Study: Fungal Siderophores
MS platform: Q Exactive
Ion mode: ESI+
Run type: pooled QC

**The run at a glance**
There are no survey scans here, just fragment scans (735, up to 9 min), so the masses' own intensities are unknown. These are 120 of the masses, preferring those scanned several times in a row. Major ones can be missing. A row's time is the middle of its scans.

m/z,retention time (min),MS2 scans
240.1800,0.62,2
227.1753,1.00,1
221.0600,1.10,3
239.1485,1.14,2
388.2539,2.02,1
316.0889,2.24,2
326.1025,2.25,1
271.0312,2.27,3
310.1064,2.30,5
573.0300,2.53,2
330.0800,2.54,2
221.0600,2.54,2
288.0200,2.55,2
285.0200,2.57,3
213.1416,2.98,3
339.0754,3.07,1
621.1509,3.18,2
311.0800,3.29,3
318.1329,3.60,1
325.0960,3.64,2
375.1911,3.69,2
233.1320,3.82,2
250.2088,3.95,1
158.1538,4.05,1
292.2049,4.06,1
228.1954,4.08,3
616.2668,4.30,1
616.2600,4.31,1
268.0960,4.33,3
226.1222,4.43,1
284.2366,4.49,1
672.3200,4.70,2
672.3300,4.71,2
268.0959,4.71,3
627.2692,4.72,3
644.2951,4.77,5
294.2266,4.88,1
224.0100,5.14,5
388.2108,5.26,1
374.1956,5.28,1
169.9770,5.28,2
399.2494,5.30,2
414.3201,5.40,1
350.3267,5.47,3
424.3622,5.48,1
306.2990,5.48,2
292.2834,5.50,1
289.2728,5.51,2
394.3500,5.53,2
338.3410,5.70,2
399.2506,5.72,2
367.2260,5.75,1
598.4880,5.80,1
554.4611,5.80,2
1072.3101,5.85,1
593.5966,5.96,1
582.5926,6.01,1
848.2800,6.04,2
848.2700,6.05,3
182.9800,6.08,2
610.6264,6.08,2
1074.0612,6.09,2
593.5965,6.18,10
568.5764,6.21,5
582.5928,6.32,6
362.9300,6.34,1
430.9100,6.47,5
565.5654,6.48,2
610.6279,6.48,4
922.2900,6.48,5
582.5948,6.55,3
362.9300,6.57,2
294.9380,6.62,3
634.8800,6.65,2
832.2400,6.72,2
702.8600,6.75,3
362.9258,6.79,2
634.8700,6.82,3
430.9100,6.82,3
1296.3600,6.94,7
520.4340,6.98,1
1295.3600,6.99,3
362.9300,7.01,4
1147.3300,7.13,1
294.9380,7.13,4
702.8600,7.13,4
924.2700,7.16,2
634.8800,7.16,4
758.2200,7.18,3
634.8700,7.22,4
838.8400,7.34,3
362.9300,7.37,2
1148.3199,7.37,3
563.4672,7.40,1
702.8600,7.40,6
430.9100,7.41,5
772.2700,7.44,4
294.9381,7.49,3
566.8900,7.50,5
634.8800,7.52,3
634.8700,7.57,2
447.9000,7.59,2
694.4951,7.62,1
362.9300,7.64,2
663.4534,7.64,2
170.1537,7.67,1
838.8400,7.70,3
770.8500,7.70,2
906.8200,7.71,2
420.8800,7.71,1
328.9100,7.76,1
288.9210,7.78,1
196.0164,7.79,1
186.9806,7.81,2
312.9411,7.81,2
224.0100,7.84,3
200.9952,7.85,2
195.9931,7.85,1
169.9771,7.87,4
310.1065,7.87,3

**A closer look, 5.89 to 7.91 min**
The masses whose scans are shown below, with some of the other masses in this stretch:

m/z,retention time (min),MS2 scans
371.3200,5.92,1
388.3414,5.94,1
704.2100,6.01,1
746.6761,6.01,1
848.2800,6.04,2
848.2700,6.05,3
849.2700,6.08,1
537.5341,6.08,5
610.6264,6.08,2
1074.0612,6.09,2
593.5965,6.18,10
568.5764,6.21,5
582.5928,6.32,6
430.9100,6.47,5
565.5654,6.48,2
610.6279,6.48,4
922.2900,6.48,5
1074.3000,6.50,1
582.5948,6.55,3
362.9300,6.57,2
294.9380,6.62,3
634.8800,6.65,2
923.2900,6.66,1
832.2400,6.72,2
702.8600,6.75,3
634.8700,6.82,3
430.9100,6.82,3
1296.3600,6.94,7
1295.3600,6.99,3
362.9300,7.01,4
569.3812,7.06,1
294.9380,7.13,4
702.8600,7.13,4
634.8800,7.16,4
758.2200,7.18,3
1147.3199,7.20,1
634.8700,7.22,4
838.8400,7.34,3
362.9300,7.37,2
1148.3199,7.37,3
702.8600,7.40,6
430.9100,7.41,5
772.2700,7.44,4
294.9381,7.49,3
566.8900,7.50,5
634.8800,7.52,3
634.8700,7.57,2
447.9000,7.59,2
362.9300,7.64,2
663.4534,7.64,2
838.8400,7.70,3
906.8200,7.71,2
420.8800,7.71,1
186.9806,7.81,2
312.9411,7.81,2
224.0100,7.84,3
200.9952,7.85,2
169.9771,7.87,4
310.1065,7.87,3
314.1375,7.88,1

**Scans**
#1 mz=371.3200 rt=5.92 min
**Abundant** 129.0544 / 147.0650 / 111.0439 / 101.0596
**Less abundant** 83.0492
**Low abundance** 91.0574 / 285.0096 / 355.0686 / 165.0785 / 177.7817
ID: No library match. No confident formula.

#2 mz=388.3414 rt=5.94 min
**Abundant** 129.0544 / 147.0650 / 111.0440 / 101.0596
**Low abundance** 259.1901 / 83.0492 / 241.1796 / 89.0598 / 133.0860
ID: Ion formula C22H46NO4+; adduct and structure open. Estimated probability 1.00.
Peak assignments:
- 259.1901: C14H27O4+ (C8H19N lost)
- 147.0650: C6H11O4+
- 129.0544: C6H9O3+
- 111.0440: C6H7O2+
- 101.0596: C5H9O2+
- 83.0492: C5H7O+

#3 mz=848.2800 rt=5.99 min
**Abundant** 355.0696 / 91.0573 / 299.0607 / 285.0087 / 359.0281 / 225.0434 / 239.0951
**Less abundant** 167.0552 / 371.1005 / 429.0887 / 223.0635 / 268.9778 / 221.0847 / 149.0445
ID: Likely siloxane background ion. Estimated probability 0.95.

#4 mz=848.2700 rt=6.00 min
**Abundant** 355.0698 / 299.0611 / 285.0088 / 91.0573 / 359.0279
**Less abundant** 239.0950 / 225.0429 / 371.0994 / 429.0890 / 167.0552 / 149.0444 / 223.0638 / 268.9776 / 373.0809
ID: Likely siloxane background ion. Estimated probability 0.95.

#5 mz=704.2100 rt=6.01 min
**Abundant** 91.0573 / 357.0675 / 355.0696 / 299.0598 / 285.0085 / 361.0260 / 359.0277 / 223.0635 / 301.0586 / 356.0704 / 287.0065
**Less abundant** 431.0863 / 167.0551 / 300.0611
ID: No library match. No confident formula.

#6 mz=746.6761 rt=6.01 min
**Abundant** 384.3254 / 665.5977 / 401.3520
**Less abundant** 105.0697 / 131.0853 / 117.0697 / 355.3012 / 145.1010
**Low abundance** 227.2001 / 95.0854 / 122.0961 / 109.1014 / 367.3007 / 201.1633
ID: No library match. No confident formula.

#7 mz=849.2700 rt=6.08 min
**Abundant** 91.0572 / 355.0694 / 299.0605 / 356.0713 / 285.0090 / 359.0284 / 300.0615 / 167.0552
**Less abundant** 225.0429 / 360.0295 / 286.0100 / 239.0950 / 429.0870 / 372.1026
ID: Likely siloxane background ion. Estimated probability 0.95.

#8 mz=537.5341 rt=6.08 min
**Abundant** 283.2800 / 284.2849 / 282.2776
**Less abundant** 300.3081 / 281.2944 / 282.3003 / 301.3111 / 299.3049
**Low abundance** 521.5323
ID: Best ion formula, uncertain: C34H69N2O2+.

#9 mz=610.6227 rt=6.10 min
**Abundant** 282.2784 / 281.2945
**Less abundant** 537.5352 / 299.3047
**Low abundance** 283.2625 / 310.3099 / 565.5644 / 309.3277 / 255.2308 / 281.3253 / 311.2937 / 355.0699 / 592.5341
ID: Ion formula C38H80N3O2+; adduct and structure open. This ion alone may not settle the call. Estimated probability 0.92.
Peak assignments:
- 537.5352: C34H69N2O2+ (C4H11N lost)
- 310.3099: C20H40NO+
- 299.3047: C18H39N2O+
- 283.2625: C18H35O2+
- 282.2784: C18H36NO+
- 281.2945: C18H37N2+

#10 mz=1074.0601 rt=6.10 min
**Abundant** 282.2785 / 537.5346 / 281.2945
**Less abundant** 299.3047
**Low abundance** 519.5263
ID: Best ion formula, uncertain: C68H137N4O4+. Estimated probability 0.84.
Peak assignments:
- 299.3047: C18H39N2O+
- 282.2785: C18H36NO+
- 281.2945: C18H37N2+

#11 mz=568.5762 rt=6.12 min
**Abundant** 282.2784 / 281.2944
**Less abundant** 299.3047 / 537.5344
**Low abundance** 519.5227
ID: Likely formula C35H70N2O2 ([M+NH4]+, ion C35H74N3O2+). Estimated probability 0.71.
Peak assignments:
- 537.5344: C34H69N2O2+ (CH5N lost)
- 299.3047: C18H39N2O+
- 282.2784: C18H36NO+
- 281.2944: C18H37N2+
Possible structures for C35H70N2O2 [M+NH4]+ (probability):
- N-[2-(hexadecanoylamino)ethyl]heptadecanamide, CCCCCCCCCCCCCCCCC(=O)NCCNC(=O)CCCCCCCCCCCCCCC: 0.44
- other: 0.56

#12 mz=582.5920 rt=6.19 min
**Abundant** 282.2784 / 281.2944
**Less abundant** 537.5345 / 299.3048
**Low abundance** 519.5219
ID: [M+NH4]+ of C36H72N2O2; a weak lead is N-[2-(hexadecanoylamino)ethyl]octadecanamide, CCCCCCCCCCCCCCCCCC(=O)NCCNC(=O)CCCCCCCCCCCCCCC or something close to it. Estimated probability 0.65.
Peak assignments:
- 537.5345: C34H69N2O2+ (C2H7N lost)
- 299.3048: C18H39N2O+
- 282.2784: C18H36NO+
- 281.2944: C18H37N2+

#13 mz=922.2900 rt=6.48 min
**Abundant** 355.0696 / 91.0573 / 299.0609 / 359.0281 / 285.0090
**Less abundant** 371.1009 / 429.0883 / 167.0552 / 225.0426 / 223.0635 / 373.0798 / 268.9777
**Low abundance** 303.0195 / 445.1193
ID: Likely siloxane background ion. Estimated probability 0.95.

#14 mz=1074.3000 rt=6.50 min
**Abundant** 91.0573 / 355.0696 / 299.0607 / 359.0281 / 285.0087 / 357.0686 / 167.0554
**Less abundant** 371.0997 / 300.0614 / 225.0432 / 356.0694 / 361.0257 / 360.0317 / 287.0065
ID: Likely siloxane background ion. Estimated probability 0.95.

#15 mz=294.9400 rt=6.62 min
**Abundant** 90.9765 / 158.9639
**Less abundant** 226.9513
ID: Likely salt cluster ion. Estimated probability 0.80.

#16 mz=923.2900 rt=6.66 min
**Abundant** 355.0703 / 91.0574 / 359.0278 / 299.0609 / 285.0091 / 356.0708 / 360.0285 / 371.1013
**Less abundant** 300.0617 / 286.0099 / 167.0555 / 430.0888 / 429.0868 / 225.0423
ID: Likely siloxane background ion. Estimated probability 0.95.

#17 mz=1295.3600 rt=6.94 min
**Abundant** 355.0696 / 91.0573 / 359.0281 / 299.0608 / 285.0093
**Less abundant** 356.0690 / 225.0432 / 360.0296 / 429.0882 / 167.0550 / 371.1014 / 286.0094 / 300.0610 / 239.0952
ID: Likely siloxane background ion. Estimated probability 0.95.

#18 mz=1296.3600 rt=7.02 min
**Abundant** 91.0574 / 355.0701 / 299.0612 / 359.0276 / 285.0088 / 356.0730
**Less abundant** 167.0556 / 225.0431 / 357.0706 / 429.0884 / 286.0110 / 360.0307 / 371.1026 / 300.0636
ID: Likely siloxane background ion. Estimated probability 0.95.

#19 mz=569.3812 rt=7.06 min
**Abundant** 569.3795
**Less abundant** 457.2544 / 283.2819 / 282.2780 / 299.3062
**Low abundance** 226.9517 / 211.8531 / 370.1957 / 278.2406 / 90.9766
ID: Ion formula C33H54NaO6+; adduct and structure open. This ion alone may not settle the call.

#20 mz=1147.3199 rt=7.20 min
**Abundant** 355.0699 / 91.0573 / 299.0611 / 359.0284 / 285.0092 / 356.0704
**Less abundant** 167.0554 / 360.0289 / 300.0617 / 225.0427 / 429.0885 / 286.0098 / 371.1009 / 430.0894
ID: Likely siloxane background ion. Estimated probability 0.95.

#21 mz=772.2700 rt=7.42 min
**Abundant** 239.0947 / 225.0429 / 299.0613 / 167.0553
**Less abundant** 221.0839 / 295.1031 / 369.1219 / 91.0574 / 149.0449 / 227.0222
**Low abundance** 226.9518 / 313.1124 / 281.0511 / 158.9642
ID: Likely siloxane background ion. Estimated probability 0.95.

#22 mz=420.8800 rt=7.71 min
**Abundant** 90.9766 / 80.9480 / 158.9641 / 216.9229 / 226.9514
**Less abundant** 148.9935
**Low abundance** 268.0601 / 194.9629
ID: Likely inorganic or metal-containing ion. Estimated probability 0.80.

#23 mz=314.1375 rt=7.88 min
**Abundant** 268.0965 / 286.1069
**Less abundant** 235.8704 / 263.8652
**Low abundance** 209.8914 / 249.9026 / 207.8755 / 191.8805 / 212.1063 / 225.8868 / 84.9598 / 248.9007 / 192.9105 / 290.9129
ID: [M+H]+ of C18H19NO4; best candidate, uncertain: Coumarin 314, CCOC(=O)c1cc2cc3c4c(c2oc1=O)CCCN4CCC3. Estimated probability 0.65.
Peak assignments:
- 286.1069: C16H16NO4+ (C2H4 lost)
- 268.0965: C16H14NO3+ (C2H6O lost)
Possible structures for C18H19NO4 [M+H]+ (probability):
- Coumarin 314, CCOC(=O)c1cc2cc3c4c(c2oc1=O)CCCN4CCC3: 0.65
- other: 0.35

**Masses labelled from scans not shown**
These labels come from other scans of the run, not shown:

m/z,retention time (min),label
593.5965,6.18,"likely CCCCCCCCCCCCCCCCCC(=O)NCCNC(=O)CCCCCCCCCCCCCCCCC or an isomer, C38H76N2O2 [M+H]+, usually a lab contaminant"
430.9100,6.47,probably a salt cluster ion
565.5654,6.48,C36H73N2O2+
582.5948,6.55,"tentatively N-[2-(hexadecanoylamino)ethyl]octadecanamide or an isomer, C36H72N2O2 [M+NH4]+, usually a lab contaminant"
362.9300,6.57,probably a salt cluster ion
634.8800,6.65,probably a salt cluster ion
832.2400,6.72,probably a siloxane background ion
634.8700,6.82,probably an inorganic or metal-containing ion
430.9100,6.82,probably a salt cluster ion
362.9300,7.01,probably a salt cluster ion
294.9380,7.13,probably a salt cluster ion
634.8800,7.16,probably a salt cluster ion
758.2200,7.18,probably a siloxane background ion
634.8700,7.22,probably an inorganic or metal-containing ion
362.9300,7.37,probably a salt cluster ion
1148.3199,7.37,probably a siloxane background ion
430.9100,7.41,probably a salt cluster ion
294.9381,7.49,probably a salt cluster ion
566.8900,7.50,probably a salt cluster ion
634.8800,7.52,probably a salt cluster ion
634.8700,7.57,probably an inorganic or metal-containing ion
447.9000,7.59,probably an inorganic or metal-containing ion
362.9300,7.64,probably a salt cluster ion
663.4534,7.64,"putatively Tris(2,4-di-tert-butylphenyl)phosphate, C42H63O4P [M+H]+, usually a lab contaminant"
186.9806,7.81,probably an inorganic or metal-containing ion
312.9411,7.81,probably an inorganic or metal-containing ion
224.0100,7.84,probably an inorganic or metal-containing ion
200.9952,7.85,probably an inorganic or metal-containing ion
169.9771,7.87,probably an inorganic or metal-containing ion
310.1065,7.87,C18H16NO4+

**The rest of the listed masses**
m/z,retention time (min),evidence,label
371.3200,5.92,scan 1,unknown
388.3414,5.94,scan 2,C22H46NO4+
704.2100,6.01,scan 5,unknown
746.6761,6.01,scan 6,unknown
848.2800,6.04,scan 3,probably a siloxane background ion
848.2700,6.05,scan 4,probably a siloxane background ion
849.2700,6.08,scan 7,probably a siloxane background ion
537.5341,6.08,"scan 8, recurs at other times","tentatively C34H69N2O2+ (perhaps background, or a peak's tail)"
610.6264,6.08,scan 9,probably C38H80N3O2+
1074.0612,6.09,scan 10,tentatively C68H137N4O4+
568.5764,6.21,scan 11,probably C35H70N2O2 [M+NH4]+
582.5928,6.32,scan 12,"tentatively N-[2-(hexadecanoylamino)ethyl]octadecanamide or an isomer, C36H72N2O2 [M+NH4]+, usually a lab contaminant"
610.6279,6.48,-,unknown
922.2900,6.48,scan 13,probably a siloxane background ion
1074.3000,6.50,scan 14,probably a siloxane background ion
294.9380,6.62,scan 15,probably a salt cluster ion
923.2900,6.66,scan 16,probably a siloxane background ion
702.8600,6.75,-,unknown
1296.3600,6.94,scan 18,probably a siloxane background ion
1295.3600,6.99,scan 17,probably a siloxane background ion
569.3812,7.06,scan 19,probably C33H54NaO6+
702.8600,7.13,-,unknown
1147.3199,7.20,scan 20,probably a siloxane background ion
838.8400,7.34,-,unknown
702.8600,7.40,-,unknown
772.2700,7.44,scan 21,probably a siloxane background ion
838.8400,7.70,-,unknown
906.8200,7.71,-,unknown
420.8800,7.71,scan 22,probably an inorganic or metal-containing ion
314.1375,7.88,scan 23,"tentatively Coumarin 314, C18H19NO4 [M+H]+, usually a lab contaminant"